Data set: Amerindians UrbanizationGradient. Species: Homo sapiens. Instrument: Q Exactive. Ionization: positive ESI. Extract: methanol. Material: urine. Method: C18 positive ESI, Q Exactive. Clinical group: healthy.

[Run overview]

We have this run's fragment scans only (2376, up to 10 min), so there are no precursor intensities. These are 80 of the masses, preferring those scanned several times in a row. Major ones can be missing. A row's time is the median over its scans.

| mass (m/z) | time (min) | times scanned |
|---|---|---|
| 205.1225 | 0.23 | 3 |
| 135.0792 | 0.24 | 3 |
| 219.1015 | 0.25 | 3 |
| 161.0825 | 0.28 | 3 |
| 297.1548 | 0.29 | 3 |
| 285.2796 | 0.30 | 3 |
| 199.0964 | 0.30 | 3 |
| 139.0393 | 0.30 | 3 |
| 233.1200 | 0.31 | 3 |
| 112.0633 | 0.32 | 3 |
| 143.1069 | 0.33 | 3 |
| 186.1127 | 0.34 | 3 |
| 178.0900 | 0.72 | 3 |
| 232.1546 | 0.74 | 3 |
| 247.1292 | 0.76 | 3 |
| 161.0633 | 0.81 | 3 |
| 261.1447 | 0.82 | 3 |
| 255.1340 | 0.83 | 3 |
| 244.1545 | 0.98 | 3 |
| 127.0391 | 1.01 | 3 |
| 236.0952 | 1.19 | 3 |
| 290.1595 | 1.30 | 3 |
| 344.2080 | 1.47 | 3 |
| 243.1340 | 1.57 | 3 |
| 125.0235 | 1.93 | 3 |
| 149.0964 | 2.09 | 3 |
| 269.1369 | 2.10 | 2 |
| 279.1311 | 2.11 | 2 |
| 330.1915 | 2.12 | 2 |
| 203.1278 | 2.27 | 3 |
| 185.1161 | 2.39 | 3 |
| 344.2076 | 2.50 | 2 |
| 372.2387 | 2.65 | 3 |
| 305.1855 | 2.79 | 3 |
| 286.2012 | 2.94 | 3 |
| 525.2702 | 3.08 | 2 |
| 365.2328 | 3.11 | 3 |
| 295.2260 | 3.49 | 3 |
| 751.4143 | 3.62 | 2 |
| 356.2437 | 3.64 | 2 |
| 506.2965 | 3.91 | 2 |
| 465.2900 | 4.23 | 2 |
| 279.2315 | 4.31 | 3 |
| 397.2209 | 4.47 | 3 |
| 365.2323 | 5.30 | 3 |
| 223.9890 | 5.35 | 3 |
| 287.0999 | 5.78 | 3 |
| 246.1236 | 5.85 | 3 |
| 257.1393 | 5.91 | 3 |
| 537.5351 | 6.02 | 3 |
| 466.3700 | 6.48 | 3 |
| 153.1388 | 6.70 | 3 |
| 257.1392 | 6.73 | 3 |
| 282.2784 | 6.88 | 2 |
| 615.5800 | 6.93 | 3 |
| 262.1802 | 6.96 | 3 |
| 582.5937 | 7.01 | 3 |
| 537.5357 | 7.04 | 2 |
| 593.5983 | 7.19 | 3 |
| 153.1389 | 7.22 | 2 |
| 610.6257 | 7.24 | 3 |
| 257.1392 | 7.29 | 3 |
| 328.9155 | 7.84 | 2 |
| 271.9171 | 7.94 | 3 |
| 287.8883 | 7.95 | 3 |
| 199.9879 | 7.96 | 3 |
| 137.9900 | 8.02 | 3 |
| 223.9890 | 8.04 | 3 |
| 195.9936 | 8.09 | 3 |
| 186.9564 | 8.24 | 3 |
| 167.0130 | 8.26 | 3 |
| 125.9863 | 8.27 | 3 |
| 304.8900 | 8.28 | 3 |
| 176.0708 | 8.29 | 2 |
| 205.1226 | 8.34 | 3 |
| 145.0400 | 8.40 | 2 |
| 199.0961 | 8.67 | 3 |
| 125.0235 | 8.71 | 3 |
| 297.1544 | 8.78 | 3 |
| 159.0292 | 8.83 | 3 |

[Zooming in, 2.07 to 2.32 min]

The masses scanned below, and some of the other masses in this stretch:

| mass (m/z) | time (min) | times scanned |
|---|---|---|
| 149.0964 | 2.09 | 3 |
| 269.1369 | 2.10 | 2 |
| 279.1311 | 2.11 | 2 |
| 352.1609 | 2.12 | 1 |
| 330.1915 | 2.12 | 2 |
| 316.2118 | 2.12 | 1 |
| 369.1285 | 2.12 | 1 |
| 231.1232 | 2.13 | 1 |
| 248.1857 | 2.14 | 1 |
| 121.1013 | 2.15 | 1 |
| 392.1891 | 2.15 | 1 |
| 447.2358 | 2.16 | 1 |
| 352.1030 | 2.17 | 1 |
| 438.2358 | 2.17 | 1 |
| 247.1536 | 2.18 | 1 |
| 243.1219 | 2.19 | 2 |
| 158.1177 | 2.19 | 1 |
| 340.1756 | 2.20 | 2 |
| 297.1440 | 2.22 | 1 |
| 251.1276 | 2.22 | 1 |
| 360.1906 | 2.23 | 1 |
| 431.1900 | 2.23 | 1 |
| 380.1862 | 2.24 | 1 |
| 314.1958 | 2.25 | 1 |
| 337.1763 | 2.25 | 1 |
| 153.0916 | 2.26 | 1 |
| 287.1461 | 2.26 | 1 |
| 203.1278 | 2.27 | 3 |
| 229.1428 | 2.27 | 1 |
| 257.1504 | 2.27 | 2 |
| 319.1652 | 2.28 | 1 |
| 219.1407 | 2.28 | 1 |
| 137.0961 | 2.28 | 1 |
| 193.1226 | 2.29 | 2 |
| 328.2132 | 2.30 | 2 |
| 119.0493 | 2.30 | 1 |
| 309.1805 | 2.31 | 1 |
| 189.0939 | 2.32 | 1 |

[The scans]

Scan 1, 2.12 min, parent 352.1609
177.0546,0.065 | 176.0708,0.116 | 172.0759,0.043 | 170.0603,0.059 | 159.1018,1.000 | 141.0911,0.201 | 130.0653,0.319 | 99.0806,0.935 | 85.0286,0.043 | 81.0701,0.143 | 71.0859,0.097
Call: Ion formula C14H26NO9+; adduct and structure open. Estimated probability 0.99.
Annotated peaks:
- 177.0546: C10H9O3+
- 176.0708: C10H10NO2+
- 172.0759: C11H10NO+
- 170.0603: C11H8NO+
- 159.1018: C8H15O3+ (loss of C6H11NO6)
- 141.0911: C8H13O2+
- 99.0806: C6H11O+
- 85.0286: C4H5O2+
- 81.0701: C6H9+
- 71.0859: C5H11+

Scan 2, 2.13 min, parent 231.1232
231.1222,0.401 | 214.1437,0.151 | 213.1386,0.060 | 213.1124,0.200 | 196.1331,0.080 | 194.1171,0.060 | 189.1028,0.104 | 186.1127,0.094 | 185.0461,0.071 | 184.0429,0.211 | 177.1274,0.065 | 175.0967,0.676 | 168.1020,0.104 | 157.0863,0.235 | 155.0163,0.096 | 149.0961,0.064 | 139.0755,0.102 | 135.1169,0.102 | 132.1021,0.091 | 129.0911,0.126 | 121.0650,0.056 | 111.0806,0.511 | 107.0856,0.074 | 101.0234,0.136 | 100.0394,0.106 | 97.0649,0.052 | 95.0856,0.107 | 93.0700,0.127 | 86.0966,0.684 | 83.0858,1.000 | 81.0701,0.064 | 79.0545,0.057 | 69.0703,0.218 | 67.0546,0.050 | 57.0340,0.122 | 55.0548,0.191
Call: Precursor loses H2O to 213.1124, C6H10O5 to 69.0703. Low-mass fragments fit 157.0863 C8H13O3+, 111.0806 C7H11O+, 107.0856 C8H11+, 101.0234 C4H5O3+, 97.0649 C6H9O+, 95.0856 C7H11+, 93.0700 C7H9+, 86.0966 C5H12N+, 83.0858 C6H11+, 81.0701 C6H9+, 79.0545 C6H7+, 69.0703 C5H9+, 57.0340 C3H5O+, 55.0548 C4H7+. No confident formula. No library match.

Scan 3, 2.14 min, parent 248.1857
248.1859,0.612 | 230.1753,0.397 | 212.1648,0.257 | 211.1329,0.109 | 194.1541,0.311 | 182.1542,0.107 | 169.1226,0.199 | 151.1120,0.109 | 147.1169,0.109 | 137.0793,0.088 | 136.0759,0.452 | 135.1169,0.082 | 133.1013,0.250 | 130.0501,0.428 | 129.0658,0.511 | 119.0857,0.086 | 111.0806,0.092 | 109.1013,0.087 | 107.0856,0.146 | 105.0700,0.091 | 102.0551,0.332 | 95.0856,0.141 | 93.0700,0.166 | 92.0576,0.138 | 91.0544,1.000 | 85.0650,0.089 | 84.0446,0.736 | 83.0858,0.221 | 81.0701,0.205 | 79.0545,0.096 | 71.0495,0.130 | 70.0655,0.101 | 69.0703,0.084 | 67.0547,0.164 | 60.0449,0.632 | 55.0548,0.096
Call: Tentatively the lipid SPB 12:1;O4 (C12H25NO4, [M+H]+). Estimated probability 0.55.
Annotated peaks:
- 248.1859: C12H26NO4+ precursor
- 230.1753: C12H24NO3+ (loss of H2O)
- 212.1648: C12H22NO2+ (loss of 2 H2O)
- 194.1541: C12H20NO+ (loss of 3 H2O)
- 182.1542: C11H20NO+
- 169.1226: C10H17O2+
- 151.1120: C10H15O+
- 147.1169: C11H15+
- 136.0759: C8H10NO+
- 135.1169: C10H15+
- 133.1013: C10H13+
- 130.0501: C5H8NO3+
- 119.0857: C9H11+
- 111.0806: C7H11O+
- 109.1013: C8H13+
- 107.0856: C8H11+
- 105.0700: C8H9+
- 102.0551: C4H8NO2+ (loss of C8H18O2)
- 95.0856: C7H11+
- 93.0700: C7H9+
- 91.0544: C7H7+
- 85.0650: C5H9O+ (loss of C7H17NO3)
- 84.0446: C4H6NO+
- 83.0858: C6H11+ (loss of C6H15NO4)
- 81.0701: C6H9+
- 79.0545: C6H7+
- 71.0495: C4H7O+ (loss of C8H19NO3)
- 70.0655: C4H8N+ (loss of C8H18O4)
- 69.0703: C5H9+ (loss of C7H17NO4)
- 67.0547: C5H7+
- 60.0449: C2H6NO+ (loss of C10H20O3)
- 55.0548: C4H7+ (loss of C8H19NO4)

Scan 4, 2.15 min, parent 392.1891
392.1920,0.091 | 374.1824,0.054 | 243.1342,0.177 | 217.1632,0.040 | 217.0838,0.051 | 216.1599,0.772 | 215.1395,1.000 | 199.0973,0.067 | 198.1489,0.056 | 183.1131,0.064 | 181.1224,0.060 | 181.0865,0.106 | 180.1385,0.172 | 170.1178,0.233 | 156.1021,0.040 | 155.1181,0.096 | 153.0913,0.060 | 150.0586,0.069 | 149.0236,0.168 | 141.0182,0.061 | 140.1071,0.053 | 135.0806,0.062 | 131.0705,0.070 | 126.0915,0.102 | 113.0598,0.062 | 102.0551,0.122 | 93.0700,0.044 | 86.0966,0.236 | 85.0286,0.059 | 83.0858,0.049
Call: Low-mass fragments fit 155.1181 C8H15N2O+, 135.0806 C9H11O+, 131.0705 C6H11O3+, 126.0915 C7H12NO+, 113.0598 C6H9O2+, 102.0551 C4H8NO2+, 86.0966 C5H12N+, 85.0286 C4H5O2+. No confident formula. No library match.

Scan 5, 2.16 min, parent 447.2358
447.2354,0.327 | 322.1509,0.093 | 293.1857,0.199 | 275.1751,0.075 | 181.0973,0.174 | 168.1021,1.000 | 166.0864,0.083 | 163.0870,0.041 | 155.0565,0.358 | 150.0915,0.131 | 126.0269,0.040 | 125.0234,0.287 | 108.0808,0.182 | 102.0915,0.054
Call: Low-mass fragments fit 150.0915 C9H12NO+, 108.0808 C7H10N+, 102.0915 C5H12NO+. No confident formula. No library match.

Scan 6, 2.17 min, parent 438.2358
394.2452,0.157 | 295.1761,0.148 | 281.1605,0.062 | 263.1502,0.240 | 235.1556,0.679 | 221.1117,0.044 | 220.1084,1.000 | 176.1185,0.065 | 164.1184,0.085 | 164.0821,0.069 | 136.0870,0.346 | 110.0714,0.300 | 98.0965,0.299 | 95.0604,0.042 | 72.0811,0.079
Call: Precursor loses CO2 to 394.2452, C8H13NO5 to 235.1556. Low-mass fragments fit 164.1184 C9H14N3+, 136.0870 C7H10N3+, 110.0714 C5H8N3+, 98.0965 C6H12N+, 72.0811 C4H10N+. Ranked ion formulas (unconfirmed): C20H32N5O6+, score 0.09. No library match.

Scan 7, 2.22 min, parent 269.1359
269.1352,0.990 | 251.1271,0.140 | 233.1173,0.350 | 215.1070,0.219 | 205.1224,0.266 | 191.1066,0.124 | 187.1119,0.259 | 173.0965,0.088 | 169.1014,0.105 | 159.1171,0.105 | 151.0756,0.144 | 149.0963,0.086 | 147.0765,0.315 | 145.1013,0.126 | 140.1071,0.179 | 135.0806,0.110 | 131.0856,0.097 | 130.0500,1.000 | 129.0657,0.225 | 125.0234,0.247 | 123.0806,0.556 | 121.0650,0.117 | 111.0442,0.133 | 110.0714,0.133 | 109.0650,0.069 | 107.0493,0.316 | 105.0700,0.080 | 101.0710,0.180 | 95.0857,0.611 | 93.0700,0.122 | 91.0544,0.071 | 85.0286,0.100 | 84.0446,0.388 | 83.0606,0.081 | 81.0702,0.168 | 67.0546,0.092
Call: Ion formula probably C12H22NaO5+. This ion alone may not settle the call.

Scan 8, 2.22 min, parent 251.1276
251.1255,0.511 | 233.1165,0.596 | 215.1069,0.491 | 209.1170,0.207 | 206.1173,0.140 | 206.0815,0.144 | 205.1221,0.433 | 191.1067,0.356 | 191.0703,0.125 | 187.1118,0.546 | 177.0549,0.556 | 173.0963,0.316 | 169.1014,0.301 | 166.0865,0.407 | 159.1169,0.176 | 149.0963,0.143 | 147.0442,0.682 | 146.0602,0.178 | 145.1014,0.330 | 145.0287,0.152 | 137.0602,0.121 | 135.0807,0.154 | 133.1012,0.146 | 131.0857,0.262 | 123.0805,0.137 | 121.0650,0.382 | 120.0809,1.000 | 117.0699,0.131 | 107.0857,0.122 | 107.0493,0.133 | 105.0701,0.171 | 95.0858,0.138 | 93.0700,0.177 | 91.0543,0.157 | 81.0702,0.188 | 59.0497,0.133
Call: Precursor loses H2O to 233.1165, 2 H2O to 215.1069, CH2O2 to 205.1221, CH2O2 + H2O to 187.1118. Low-mass fragments fit 159.1169 C12H15+, 149.0963 C10H13O+, 145.1014 C11H13+, 135.0807 C9H11O+, 133.1012 C10H13+, 131.0857 C10H11+, 121.0650 C8H9O+, 120.0809 C8H10N+, 117.0699 C9H9+, 107.0857 C8H11+, 107.0493 C7H7O+, 105.0701 C8H9+, 95.0858 C7H11+, 93.0700 C7H9+, 91.0543 C7H7+, 81.0702 C6H9+, 59.0497 C3H7O+. No confident formula. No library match.

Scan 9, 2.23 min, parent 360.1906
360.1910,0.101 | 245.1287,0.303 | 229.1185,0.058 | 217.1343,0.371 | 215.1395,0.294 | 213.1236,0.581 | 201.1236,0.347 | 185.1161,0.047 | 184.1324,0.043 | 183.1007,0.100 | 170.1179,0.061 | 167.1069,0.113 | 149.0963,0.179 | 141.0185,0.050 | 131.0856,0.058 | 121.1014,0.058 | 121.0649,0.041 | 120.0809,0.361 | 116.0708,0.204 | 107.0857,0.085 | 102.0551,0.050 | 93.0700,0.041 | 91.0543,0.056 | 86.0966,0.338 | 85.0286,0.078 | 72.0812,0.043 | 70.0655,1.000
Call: [M+H]+ of C19H25N3O4; probably Phe-Pro-Pro, NC(Cc1ccccc1)C(=O)N1CCCC1C(=O)N1CCCC1C(=O)O or a near isomer. Estimated probability 0.74. Likely class: Polypeptides.
Annotated peaks:
- 360.1910: C19H26N3O4+ precursor
- 245.1287: C14H17N2O2+ (loss of C5H9NO2)
- 229.1185: C10H17N2O4+ (loss of C9H9N)
- 217.1343: C13H17N2O+ (loss of C6H9NO3)
- 215.1395: C10H19N2O3+ (loss of C9H7NO)
- 213.1236: C10H17N2O3+ (loss of C9H9NO)
- 201.1236: C9H17N2O3+ (loss of C10H9NO)
- 183.1007: C8H13N3O2+•
- 170.1179: C9H16NO2+ (loss of C10H10N2O2)
- 167.1069: C10H15O2+ (loss of C9H11N3O2)
- 149.0963: C10H13O+
- 141.0185: C6H5O4+
- 131.0856: C10H11+
- 121.1014: C9H13+
- 121.0649: C8H9O+
- 120.0809: C8H10N+
- 116.0708: C5H10NO2+
- 107.0857: C8H11+
- 102.0551: C4H8NO2+
- 93.0700: C7H9+
- 91.0543: C7H7+
- 86.0966: C5H12N+
- 85.0286: C4H5O2+
- 72.0812: C4H10N+
- 70.0655: C4H8N+

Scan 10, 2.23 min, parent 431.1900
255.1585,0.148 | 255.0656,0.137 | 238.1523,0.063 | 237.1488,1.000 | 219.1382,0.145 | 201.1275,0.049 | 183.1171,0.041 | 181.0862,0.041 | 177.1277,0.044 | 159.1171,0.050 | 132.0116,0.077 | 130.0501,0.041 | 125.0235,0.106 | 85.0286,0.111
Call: Likely formula C20H30O10 ([M+H]+, ion C20H31O10+). Estimated probability 0.86.
Annotated peaks:
- 255.1585: C14H23O4+ (loss of C6H8O6)
- 237.1488: C14H21O3+ (loss of C6H10O7)
- 219.1382: C14H19O2+
- 201.1275: C14H17O+
- 183.1171: C14H15+
- 181.0862: C10H13O3+
- 177.1277: C12H17O+
- 159.1171: C12H15+
- 125.0235: C6H5O3+
- 85.0286: C4H5O2+

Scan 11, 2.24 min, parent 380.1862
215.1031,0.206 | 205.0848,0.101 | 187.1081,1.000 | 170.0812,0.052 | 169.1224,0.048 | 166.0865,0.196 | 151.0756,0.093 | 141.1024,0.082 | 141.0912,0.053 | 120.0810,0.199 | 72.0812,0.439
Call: Low-mass fragments fit 141.1024 C7H13N2O+, 141.0912 C8H13O2+, 120.0810 C8H10N+, 72.0812 C4H10N+. No confident formula. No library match.

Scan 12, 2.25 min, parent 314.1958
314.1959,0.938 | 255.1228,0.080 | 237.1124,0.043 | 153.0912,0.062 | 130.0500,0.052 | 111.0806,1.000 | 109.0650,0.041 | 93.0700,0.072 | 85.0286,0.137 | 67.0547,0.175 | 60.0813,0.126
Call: Ion formula probably C16H28NO5+. A better scan would help confirm this. Estimated probability 0.72.
Annotated peaks:
- 314.1959: C16H28NO5+ precursor
- 255.1228: C13H19O5+ (loss of C3H9N)
- 237.1124: C13H17O4+
- 153.0912: C9H13O2+ (loss of C7H15NO3)
- 130.0500: C5H8NO3+ (loss of C11H20O2)
- 111.0806: C7H11O+
- 109.0650: C7H9O+
- 93.0700: C7H9+
- 85.0286: C4H5O2+
- 67.0547: C5H7+
- 60.0813: C3H10N+

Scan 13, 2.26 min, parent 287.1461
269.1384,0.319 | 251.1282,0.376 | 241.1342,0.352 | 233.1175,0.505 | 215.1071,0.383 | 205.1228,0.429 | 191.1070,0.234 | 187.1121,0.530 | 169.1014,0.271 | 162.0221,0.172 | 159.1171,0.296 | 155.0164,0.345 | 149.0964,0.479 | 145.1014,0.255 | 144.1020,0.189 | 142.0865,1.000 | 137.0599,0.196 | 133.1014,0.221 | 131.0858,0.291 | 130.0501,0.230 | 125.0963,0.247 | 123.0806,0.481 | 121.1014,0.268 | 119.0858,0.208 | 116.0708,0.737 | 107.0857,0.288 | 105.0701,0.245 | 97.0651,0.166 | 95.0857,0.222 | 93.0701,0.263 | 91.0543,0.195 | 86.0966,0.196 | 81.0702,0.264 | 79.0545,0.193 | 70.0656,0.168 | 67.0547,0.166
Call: Low-mass fragments fit 169.1014 C13H13+, 159.1171 C12H15+, 149.0964 C10H13O+, 145.1014 C11H13+, 133.1014 C10H13+, 131.0858 C10H11+, 125.0963 C8H13O+, 123.0806 C8H11O+, 121.1014 C9H13+, 119.0858 C9H11+, 107.0857 C8H11+, 105.0701 C8H9+, 97.0651 C6H9O+, 95.0857 C7H11+, 93.0701 C7H9+, 91.0543 C7H7+, 86.0966 C5H12N+, 81.0702 C6H9+, 79.0545 C6H7+, 70.0656 C4H8N+, 67.0547 C5H7+. No confident formula. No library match.

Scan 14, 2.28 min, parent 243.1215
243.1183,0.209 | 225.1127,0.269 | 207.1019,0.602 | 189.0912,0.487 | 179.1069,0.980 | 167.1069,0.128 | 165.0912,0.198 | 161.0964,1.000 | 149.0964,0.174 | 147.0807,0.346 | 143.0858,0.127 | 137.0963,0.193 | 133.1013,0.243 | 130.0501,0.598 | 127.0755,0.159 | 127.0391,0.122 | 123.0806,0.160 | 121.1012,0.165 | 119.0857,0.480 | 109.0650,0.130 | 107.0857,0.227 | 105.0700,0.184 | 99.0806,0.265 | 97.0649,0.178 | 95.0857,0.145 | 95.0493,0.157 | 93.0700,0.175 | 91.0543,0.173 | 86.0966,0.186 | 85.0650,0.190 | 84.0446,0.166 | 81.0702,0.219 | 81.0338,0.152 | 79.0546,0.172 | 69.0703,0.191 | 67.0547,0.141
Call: Low-mass fragments fit 149.0964 C10H13O+, 143.0858 C11H11+, 137.0963 C9H13O+, 133.1013 C10H13+, 127.0755 C7H11O2+, 127.0391 C6H7O3+, 123.0806 C8H11O+, 121.1012 C9H13+, 119.0857 C9H11+, 109.0650 C7H9O+, 107.0857 C8H11+, 105.0700 C8H9+, 99.0806 C6H11O+, 97.0649 C6H9O+, 95.0857 C7H11+, 95.0493 C6H7O+, 93.0700 C7H9+, 91.0543 C7H7+, 86.0966 C5H12N+, 85.0650 C5H9O+, 84.0446 C4H6NO+, 81.0702 C6H9+, 81.0338 C5H5O+, 79.0546 C6H7+, 69.0703 C5H9+, 67.0547 C5H7+. No confident formula. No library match.

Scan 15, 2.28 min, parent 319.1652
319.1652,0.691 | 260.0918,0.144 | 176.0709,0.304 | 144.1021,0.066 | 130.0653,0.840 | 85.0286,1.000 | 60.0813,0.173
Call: Likely C[N+](C)(C)CC(CC(=O)[O-])OC(=O)Cc1c[nH]c2ccccc12 (C17H22N2O4, [M+H]+). Estimated probability 0.72.
Structure candidates for C17H22N2O4 [M+H]+, most likely first:
- C[N+](C)(C)CC(CC(=O)[O-])OC(=O)Cc1c[nH]c2ccccc12 72%
- other 28%
Annotated peaks:
- 319.1652: C17H23N2O4+ precursor
- 260.0918: C14H14NO4+ (loss of C3H9N)
- 176.0709: C10H10NO2+ (loss of C7H13NO2)
- 144.1021: C7H14NO2+ (loss of C10H9NO2)
- 130.0653: C9H8N+ indolylmethyl (quinolinium)
- 85.0286: C4H5O2+ acylcarnitine marker
- 60.0813: C3H10N+ protonated trimethylamine

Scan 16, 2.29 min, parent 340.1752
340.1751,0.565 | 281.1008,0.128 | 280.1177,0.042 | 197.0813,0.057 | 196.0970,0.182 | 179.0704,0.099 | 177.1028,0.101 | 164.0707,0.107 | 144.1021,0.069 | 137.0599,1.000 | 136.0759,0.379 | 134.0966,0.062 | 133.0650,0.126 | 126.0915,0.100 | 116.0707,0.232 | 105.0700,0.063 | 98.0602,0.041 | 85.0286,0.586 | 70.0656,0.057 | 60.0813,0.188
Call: Likely formula C17H25NO6 ([M+H]+, ion C17H26NO6+). Estimated probability 0.83. Likely class: Fatty Acyls.
Annotated peaks:
- 340.1751: C17H26NO6+ precursor
- 280.1177: C14H18NO5+ (loss of C3H8O)
- 197.0813: C10H13O4+ (loss of C7H13NO2)
- 196.0970: C10H14NO3+ (loss of C7H12O3)
- 179.0704: C10H11O3+ (loss of C7H15NO3)
- 164.0707: C9H10NO2+ (loss of C8H16O4)
- 144.1021: C7H14NO2+ (loss of C10H12O4)
- 137.0599: C8H9O2+
- 136.0759: C8H10NO+
- 134.0966: C9H12N+
- 133.0650: C9H9O+
- 126.0915: C7H12NO+
- 116.0707: C5H10NO2+
- 105.0700: C8H9+
- 98.0602: C5H8NO+
- 85.0286: C4H5O2+
- 70.0656: C4H8N+
- 60.0813: C3H10N+

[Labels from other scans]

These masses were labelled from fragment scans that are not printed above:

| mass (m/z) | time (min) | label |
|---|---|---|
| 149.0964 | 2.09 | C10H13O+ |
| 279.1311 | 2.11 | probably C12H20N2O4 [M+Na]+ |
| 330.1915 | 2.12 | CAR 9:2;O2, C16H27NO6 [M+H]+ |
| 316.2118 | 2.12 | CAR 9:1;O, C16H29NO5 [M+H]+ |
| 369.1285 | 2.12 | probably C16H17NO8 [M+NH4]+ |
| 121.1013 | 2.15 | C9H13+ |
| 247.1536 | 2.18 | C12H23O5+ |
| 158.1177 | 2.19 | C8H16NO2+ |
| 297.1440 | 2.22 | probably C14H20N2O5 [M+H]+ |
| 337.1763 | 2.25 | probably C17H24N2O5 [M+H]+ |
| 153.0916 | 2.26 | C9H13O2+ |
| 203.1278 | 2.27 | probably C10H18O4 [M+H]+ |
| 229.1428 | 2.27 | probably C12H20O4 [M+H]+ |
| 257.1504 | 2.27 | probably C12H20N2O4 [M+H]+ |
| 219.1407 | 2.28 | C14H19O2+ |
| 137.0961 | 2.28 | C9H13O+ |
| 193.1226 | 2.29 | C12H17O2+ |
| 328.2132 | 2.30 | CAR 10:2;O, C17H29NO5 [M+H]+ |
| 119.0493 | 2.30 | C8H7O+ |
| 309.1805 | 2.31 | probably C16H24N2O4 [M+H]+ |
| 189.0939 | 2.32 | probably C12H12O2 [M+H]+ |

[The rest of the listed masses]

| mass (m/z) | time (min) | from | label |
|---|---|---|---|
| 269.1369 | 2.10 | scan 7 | tentatively C12H22NaO5+ |
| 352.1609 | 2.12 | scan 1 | C14H26NO9+ |
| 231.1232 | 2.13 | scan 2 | no label |
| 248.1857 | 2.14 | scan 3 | tentatively SPB 12:1;O4, C12H25NO4 [M+H]+ |
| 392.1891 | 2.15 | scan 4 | no label |
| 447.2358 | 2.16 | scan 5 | no label |
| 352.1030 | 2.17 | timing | probably [M+H]+ of the molecule that gives 369.1285 (C16H17NO8) |
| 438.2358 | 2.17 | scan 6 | no label |
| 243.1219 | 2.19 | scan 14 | no label |
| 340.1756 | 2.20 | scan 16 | probably C17H25NO6 [M+H]+ |
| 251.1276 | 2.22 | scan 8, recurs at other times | no label (perhaps background, or a peak's tail) |
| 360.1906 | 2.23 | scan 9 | likely Phe-Pro-Pro or an isomer, C19H25N3O4 [M+H]+ |
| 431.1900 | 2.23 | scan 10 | probably C20H30O10 [M+H]+ |
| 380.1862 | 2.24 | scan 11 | no label |
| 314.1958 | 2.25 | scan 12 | tentatively C16H28NO5+ |
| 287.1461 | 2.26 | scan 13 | no label |
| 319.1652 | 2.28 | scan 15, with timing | likely C[N+](C)(C)CC(CC(=O)[O-])OC(=O)Cc1c[nH]c2ccccc12, C17H22N2O4 [M+H]+, though it may just be [M+H-H2O]+ of the molecule that gives 337.1763 (C17H24N2O5) |

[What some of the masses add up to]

- At 2.12 min, 2 masses probably come from one molecule, C16H17NO8: 369.1285 [M+NH4]+ and 352.1030 [M+H]+.